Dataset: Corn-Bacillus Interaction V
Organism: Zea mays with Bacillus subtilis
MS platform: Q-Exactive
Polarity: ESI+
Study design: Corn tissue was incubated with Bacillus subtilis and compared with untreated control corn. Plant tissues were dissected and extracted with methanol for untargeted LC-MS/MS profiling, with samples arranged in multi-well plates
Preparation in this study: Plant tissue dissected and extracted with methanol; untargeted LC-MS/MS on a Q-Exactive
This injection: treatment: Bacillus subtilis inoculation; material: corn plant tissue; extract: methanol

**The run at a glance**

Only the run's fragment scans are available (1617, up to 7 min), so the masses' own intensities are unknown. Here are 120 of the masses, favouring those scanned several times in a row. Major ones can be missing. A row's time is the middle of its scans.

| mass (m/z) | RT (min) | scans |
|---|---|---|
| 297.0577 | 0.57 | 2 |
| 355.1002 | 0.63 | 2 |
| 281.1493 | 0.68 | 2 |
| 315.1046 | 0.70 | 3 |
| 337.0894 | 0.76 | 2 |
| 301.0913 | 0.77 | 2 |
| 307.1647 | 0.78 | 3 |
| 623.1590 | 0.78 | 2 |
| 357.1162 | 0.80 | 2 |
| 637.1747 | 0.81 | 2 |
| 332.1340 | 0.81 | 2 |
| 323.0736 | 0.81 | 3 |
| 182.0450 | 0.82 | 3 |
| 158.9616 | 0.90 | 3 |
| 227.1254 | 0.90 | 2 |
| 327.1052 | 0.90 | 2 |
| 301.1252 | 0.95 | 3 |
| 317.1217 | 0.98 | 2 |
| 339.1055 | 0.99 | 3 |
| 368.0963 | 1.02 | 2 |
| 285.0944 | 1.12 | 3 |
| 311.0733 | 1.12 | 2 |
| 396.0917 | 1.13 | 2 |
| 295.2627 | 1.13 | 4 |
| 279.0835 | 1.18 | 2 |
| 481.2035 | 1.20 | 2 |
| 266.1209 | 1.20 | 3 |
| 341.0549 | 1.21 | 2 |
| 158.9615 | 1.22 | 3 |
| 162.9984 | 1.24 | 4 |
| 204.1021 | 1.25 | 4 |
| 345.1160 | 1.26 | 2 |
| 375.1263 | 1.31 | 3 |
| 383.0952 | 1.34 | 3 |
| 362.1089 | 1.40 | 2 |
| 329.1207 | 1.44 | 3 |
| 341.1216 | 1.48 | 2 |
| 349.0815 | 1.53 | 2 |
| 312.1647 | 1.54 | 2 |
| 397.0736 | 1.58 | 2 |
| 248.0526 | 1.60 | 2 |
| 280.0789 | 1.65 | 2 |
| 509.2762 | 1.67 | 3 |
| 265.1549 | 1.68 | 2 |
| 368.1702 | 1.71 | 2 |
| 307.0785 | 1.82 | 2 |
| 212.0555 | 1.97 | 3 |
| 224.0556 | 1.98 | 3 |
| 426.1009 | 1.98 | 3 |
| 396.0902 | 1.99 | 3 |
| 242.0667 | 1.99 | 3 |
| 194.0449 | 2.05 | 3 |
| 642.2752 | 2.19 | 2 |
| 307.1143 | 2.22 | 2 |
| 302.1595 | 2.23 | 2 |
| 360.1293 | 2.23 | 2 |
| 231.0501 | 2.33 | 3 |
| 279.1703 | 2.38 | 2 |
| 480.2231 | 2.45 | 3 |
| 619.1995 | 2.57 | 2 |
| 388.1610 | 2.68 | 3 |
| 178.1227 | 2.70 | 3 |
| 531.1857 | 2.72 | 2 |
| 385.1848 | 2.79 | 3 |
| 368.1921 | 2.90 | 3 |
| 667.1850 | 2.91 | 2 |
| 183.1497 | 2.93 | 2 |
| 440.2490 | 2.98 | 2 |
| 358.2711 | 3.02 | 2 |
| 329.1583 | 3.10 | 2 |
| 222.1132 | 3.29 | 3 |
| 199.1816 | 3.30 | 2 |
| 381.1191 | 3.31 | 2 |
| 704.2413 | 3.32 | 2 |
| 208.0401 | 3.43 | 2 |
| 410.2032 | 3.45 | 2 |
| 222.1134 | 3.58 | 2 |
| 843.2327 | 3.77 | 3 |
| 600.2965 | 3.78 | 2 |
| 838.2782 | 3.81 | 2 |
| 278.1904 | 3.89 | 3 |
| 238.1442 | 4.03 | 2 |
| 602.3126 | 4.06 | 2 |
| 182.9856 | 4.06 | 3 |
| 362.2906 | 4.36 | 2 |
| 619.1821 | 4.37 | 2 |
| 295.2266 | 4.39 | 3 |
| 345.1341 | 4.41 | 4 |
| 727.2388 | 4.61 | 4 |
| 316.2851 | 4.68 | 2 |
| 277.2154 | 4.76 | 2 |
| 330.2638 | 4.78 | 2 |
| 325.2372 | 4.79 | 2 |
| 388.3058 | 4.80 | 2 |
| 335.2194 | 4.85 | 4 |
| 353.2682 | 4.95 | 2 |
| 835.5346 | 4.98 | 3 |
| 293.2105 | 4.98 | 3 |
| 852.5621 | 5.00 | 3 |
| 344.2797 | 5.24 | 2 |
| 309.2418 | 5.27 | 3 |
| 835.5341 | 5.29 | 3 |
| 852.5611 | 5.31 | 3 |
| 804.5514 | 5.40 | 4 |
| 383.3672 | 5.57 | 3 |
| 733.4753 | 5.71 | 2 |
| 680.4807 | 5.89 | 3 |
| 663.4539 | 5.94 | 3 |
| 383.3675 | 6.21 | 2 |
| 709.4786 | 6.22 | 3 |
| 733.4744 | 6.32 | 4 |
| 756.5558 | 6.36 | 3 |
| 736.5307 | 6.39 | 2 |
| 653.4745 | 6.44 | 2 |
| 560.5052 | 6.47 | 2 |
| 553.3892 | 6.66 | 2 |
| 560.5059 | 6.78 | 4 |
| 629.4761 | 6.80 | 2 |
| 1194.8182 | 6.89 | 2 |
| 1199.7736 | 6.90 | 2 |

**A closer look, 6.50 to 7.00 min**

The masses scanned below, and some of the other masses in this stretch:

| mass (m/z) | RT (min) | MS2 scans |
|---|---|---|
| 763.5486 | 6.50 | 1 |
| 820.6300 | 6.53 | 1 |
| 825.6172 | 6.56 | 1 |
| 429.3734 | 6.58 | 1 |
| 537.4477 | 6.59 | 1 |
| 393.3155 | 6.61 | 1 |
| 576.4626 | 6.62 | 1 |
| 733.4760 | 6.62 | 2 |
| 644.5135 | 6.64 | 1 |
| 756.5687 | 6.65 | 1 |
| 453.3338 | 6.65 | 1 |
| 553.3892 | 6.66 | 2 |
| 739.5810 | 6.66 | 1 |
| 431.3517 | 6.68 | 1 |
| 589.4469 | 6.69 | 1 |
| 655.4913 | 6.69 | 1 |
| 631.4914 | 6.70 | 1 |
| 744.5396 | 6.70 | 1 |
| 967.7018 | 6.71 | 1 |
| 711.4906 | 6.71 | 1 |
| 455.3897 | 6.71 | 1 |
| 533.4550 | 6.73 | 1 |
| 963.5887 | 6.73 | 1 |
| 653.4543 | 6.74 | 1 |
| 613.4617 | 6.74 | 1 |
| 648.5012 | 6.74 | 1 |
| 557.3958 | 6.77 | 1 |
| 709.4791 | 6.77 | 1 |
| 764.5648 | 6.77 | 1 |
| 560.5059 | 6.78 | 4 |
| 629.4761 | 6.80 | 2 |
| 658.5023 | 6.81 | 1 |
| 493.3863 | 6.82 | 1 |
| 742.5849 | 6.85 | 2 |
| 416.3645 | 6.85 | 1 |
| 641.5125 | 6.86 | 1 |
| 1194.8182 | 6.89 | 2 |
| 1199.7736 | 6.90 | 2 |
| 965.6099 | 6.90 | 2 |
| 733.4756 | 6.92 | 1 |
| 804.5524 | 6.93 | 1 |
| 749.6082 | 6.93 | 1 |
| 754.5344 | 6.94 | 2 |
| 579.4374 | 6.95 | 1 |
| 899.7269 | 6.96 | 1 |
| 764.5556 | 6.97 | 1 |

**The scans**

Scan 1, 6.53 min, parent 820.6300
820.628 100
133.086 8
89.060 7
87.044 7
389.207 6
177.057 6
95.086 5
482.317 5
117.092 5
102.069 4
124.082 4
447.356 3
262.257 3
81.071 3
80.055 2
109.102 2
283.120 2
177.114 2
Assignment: Likely the lipid HexCer 40:2;O3 (C46H87NO9, [M+Na]+). This ion alone may not settle the call.
Annotated peaks: 81.071 = C6H9+ | 87.044 = C4H7O2+ | 95.086 = C7H11+ | 109.102 = C8H13+ | 117.092 = C6H13O2+ | 177.057 = C13H7N+• | 283.120 = C17H17NO3+• | 820.628 = C46H87NNaO9+ (precursor)

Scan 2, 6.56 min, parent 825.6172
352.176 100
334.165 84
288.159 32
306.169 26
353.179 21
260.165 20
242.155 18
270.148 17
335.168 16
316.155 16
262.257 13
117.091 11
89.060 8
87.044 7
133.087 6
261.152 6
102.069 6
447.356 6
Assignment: Low-mass fragments fit 89.060 C4H9O2+, 87.044 C4H7O2+. No formula scored well. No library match.

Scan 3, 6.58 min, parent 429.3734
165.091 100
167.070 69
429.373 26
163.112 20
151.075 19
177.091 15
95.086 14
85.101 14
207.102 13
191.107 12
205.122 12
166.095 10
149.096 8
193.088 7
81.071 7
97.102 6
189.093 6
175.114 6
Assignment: Tentative composition C29H49O2+.
Annotated peaks: 81.071 = C6H9+ | 85.101 = C6H13+ | 95.086 = C7H11+ | 97.102 = C7H13+ | 149.096 = C10H13O+ | 151.075 = C9H11O2+ | 163.112 = C11H15O+ | 165.091 = C10H13O2+ | 177.091 = C11H13O2+ | 191.107 = C12H15O2+ | 205.122 = C13H17O2+ | 429.373 = C29H49O2+ (precursor)

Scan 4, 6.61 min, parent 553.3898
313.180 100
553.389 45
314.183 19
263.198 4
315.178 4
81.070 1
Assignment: Likely formula C30H58O5S ([M+Na]+, ion C30H58NaO5S+).
Chance of each structure for C30H58O5S [M+Na]+: Didodecyl 3,3'-sulphinylbispropionate, CCCCCCCCCCCCOC(=O)CC[S+]([O-])CCC(=O)OCCCCCCCCCCCC, p=37% | none of these, p=63%
Annotated peaks: 263.198 = C15H28NaO2+ | 313.180 = C15H30NaO3S+ | 553.389 = C30H58NaO5S+ (precursor)

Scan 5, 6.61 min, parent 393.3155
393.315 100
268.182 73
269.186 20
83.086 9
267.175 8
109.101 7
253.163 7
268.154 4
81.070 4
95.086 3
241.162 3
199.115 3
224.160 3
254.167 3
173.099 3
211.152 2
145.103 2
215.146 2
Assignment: Formula candidates: C28H41O+, score 0.79. Assuming C28H41O+: assigned product ions: 267.175 C19H23O+, 109.101 C8H13+, 95.086 C7H11+, 83.086 C6H11+, 81.070 C6H9+. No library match.

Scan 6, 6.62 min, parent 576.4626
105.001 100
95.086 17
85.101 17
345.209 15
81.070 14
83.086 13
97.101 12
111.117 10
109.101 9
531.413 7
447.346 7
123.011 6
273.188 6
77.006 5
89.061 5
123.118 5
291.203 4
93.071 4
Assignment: Likely formula C32H62O5S ([M+NH4]+, ion C32H66NO5S+). Class: Carboxylic acids and derivatives.
Chance of each structure for C32H62O5S [M+NH4]+: CCCCCCCCCCCCCCOC(=O)CCS(=O)CCC(=O)OCCCCCCCCCCCC (in silico), p=19% | none of these, p=81%
Annotated peaks: 77.006 = C2H5OS+ | 81.070 = C6H9+ | 83.086 = C6H11+ | 85.101 = C6H13+ | 93.071 = C7H9+ | 95.086 = C7H11+ | 97.101 = C7H13+ | 105.001 = C3H5O2S+ | 109.101 = C8H13+ | 111.117 = C8H15+ | 123.011 = C3H7O3S+ | 273.188 = C15H29O2S+

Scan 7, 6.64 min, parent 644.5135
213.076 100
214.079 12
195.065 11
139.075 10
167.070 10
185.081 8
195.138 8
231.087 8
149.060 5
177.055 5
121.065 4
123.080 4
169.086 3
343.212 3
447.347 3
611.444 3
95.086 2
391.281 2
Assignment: Likely formula C36H66O8 ([M+NH4]+, ion C36H70NO8+).
Annotated peaks: 121.065 = C8H9O+ | 123.080 = C8H11O+ | 139.075 = C8H11O2+ | 149.060 = C9H9O2+ | 167.070 = C9H11O3+ | 177.055 = C10H9O3+ | 185.081 = C9H13O4+ | 195.065 = C10H11O4+ | 195.138 = C12H19O2+ | 213.076 = C10H13O5+ | 231.087 = C10H15O6+

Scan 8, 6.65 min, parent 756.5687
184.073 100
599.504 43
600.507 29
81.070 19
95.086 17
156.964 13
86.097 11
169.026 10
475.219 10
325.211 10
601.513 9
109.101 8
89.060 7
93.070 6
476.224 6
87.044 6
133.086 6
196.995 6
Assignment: Low-mass fragments fit 133.086 C6H13O3+, 109.101 C8H13+, 95.086 C7H11+, 93.070 C7H9+, 89.060 C4H9O2+, 87.044 C4H7O2+, 86.097 C5H12N+, 81.070 C6H9+. No formula scored well. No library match.

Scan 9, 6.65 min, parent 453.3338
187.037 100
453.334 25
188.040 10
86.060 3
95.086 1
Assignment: Tentative composition C28H46NaO3+.
Chance of each structure for C28H46O3 [M+Na]+: Cc1cc(O)c(C=O)c2c1OC(C)(CCCC(C)CCCC(C)CCCC(C)C)CC2, p=18% | CC1=C(C)C2=C(CCC(C)(CCCC(C)CCCC(C)CCCC(C)C)O2)C(=O)C1=O, p=10% | Cc1c(O)cc2c(c1C=O)OC(C)(CCCC(C)CCCC(C)CCCC(C)C)CC2, p=7% | CC(=CCC1=C(O)C(C)=C(C)C(=O)C1=O)CCCC(C)CCCC(C)CCCC(C)C, p=6% | CC(=O)c1c(O)ccc2c1OC(C)(CCCC(C)CCCC(C)CCCC(C)C)CC2, p=5% | none of these, p=54%
Annotated peaks: 187.037 = C9H8NaO3+ | 453.334 = C28H46NaO3+ (precursor)

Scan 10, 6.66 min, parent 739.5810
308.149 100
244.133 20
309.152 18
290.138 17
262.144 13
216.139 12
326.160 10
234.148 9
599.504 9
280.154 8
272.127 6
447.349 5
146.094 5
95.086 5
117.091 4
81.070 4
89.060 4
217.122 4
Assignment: Formula candidates: C42H79N2O8+, score 0.11. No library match.

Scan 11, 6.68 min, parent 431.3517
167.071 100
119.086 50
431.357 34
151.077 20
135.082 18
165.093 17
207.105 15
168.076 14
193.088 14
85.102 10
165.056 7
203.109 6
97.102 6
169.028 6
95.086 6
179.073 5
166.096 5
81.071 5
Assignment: Tentative composition C28H47O3+. This scan alone may not settle the call.
Chance of each structure for C28H46O3 [M+H]+: CC(=CCC1=C(O)C(C)=C(C)C(=O)C1=O)CCCC(C)CCCC(C)CCCC(C)C, p=10% | CC1=C(C)C2=C(CCC(C)(CCCC(C)CCCC(C)CCCC(C)C)O2)C(=O)C1=O, p=9% | none of these, p=81%
Annotated peaks: 81.071 = C6H9+ | 85.102 = C6H13+ | 95.086 = C7H11+ | 97.102 = C7H13+ | 119.086 = C9H11+ | 167.071 = C9H11O3+ | 431.357 = C28H47O3+ (precursor)

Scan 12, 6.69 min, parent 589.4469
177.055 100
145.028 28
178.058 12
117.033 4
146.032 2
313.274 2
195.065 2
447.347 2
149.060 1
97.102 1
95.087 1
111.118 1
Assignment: The ion is C36H61O6+. Class: Cinnamic acids and derivatives.
Annotated peaks: 145.028 = C9H5O2+ | 177.055 = C10H9O3+

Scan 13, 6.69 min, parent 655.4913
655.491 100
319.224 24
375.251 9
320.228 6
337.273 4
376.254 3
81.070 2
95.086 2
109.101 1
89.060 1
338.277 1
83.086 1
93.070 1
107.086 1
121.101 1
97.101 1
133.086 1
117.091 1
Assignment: Likely formula C39H68O6 ([M+Na]+, ion C39H68NaO6+).
Annotated peaks: 81.070 = C6H9+ | 83.086 = C6H11+ | 95.086 = C7H11+ | 109.101 = C8H13+ | 319.224 = C18H32NaO3+ | 337.273 = C21H37O3+ | 375.251 = C21H36NaO4+ | 655.491 = C39H68NaO6+ (precursor)

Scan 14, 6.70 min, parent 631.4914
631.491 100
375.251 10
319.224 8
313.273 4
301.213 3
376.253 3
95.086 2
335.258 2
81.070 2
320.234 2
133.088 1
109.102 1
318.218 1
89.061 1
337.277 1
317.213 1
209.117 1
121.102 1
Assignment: Tentative composition C37H68NaO6+.
Annotated peaks: 81.070 = C6H9+ | 95.086 = C7H11+ | 121.102 = C9H13+ | 209.117 = C12H17O3+ | 301.213 = C18H30NaO2+ | 313.273 = C19H37O3+ | 317.213 = C20H29O3+ | 319.224 = C18H32NaO3+ | 335.258 = C21H35O3+ | 375.251 = C21H36NaO4+ | 631.491 = C37H68NaO6+ (precursor)

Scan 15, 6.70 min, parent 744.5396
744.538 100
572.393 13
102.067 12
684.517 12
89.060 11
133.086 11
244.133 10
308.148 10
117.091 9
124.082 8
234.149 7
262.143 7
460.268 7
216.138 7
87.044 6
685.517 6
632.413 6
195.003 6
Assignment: Losses from the precursor: C2H4O2 to 684.517. Low-mass fragments fit 133.086 C6H13O3+, 117.091 C6H13O2+, 89.060 C4H9O2+, 87.044 C4H7O2+. Commonly read as 133.086 (polyethylene glycol unit), 89.060 (polyethylene glycol unit), though other structures fit. No formula scored well. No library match.

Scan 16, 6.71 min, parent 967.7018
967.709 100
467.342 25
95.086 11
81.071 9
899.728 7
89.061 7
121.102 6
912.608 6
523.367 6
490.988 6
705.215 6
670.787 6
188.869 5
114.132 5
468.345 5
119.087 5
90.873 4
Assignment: Low-mass fragments fit 95.086 C7H11+, 81.071 C6H9+. No formula scored well. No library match.

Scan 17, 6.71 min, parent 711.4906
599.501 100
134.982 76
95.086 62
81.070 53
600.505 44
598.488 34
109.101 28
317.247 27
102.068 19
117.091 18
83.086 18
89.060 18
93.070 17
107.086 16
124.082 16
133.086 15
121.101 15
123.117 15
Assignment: Likely formula C38H73O8P ([M+Na]+, ion C38H73NaO8P+).
Chance of each structure for C38H73O8P [M+Na]+: CCCCCCCCC=CCCCCCCCC(=O)OC(COC(=O)CCCCCCCCCCCCCCC)COP(=O)(O)OC, p=20% | CCCCCCCCCC=CCCCCCCCC(=O)OC(COC(=O)CCCCCCCCCCCCCC)COP(=O)(O)OC, p=7% | none of these, p=73%
Annotated peaks: 81.070 = C6H9+ | 83.086 = C6H11+ | 93.070 = C7H9+ | 95.086 = C7H11+ | 107.086 = C8H11+ | 109.101 = C8H13+ | 117.091 = C6H13O2+ | 121.101 = C9H13+ | 123.117 = C9H15+ | 134.982 = CH5NaO4P+ | 317.247 = C21H33O2+ | 599.501 = C37H68NaO4+

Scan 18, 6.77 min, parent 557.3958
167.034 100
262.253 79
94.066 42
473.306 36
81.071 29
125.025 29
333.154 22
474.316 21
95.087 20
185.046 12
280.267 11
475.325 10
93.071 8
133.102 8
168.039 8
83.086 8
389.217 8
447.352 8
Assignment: Tentative composition C33H53N2O5+.

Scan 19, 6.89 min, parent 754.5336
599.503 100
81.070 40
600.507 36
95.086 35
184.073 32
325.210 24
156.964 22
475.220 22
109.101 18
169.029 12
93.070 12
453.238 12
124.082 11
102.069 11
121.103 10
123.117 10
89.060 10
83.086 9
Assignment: Likely formula C42H76NO8P ([M+H]+, ion C42H77NO8P+). Class: Glycerophospholipids.
Chance of each structure for C42H76NO8P [M+H]+: CCCCCC=CCC=CCCCCCCCC(=O)OCC(COP(=O)(O)OCCNC)OC(=O)CCCCCCCC=CCC=CCCCCC, p=16% | none of these, p=84%
Annotated peaks: 81.070 = C6H9+ | 83.086 = C6H11+ | 93.070 = C7H9+ | 95.086 = C7H11+ | 109.101 = C8H13+ | 123.117 = C9H15+ | 184.073 = C5H15NO4P+ | 453.238 = C24H38O6P+ | 599.503 = C39H67O4+

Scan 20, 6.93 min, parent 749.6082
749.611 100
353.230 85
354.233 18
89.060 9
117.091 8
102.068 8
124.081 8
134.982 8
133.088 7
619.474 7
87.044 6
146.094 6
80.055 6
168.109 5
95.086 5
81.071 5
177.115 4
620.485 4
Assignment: Low-mass fragments fit 117.091 C6H13O2+, 95.086 C7H11+, 89.060 C4H9O2+, 87.044 C4H7O2+, 81.071 C6H9+. No formula scored well. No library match.

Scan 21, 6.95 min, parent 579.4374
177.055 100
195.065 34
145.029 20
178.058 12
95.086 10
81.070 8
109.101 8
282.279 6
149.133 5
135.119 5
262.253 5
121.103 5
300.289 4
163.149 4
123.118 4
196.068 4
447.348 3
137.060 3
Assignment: The ion is C38H59O4+.
Annotated peaks: 81.070 = C6H9+ | 95.086 = C7H11+ | 109.101 = C8H13+ | 145.029 = C9H5O2+ | 149.133 = C11H17+ | 177.055 = C10H9O3+ | 195.065 = C10H11O4+

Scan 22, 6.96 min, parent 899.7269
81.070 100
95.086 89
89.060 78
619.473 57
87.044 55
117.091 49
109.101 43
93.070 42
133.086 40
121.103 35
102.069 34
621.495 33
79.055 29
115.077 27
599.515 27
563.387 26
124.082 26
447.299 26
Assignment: Low-mass fragments fit 133.086 C6H13O3+, 117.091 C6H13O2+, 109.101 C8H13+, 95.086 C7H11+, 93.070 C7H9+, 89.060 C4H9O2+, 87.044 C4H7O2+, 81.070 C6H9+. Commonly read as 133.086 (polyethylene glycol unit), 89.060 (polyethylene glycol unit), though other structures fit. No formula scored well. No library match.

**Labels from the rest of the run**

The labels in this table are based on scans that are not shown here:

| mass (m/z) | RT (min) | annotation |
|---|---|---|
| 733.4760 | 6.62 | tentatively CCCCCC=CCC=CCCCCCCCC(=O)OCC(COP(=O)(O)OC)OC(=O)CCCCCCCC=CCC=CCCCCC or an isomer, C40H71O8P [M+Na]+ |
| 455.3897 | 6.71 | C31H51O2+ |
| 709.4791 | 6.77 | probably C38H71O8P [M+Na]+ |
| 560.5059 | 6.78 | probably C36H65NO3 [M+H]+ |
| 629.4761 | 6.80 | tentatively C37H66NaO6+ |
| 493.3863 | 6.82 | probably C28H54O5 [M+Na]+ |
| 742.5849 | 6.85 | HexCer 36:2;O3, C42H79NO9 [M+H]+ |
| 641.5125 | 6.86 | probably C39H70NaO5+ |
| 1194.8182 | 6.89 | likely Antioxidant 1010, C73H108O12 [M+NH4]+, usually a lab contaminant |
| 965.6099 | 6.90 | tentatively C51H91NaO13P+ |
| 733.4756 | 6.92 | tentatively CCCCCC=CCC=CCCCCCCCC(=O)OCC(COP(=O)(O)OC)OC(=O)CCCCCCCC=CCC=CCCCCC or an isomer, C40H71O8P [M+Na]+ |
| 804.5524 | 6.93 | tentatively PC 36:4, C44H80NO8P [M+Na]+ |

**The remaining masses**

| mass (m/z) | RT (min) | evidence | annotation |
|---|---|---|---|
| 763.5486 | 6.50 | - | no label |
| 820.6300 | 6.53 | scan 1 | likely HexCer 40:2;O3, C46H87NO9 [M+Na]+ |
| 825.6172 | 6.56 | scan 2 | no label |
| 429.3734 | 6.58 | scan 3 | tentatively C29H49O2+ |
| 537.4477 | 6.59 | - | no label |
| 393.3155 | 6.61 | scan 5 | no label |
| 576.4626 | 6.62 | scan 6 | probably C32H62O5S [M+NH4]+ |
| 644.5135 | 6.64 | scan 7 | probably C36H66O8 [M+NH4]+ |
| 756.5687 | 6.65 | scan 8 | no label |
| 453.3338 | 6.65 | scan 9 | tentatively C28H46NaO3+ |
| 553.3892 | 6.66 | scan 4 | probably C30H58O5S [M+Na]+ |
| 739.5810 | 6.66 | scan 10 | no label |
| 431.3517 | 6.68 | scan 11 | tentatively C28H47O3+ |
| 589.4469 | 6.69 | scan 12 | C36H61O6+ |
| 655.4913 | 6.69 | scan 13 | probably C39H68O6 [M+Na]+ |
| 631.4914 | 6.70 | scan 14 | tentatively C37H68NaO6+ |
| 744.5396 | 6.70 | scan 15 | no label |
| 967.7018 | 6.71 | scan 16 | no label |
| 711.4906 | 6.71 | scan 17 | probably C38H73O8P [M+Na]+ |
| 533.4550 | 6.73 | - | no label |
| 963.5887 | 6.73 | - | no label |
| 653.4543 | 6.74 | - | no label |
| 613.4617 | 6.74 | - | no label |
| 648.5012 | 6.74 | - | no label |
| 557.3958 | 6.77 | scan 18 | tentatively C33H53N2O5+ |
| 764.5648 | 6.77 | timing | probably [M+Na]+ of the molecule that gives 742.5849 (HexCer 36:2;O3) |
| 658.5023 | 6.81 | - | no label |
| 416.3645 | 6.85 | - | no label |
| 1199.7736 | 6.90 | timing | probably [M+Na]+ of the molecule that gives 1194.8182 (likely Antioxidant 1010), usually a lab contaminant |
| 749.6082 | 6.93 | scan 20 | no label |
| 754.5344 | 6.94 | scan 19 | probably C42H76NO8P [M+H]+ |
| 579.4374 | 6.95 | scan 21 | C38H59O4+ |
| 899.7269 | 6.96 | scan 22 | no label |
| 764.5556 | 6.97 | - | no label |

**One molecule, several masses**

- At 6.85 min, 2 masses probably come from one molecule, HexCer 36:2;O3 (C42H79NO9): 742.5849 [M+H]+ and 764.5648 [M+Na]+.
- At 6.89 min, 2 masses probably come from one molecule, likely Antioxidant 1010 (C73H108O12), usually a lab contaminant: 1194.8182 [M+NH4]+ and 1199.7736 [M+Na]+.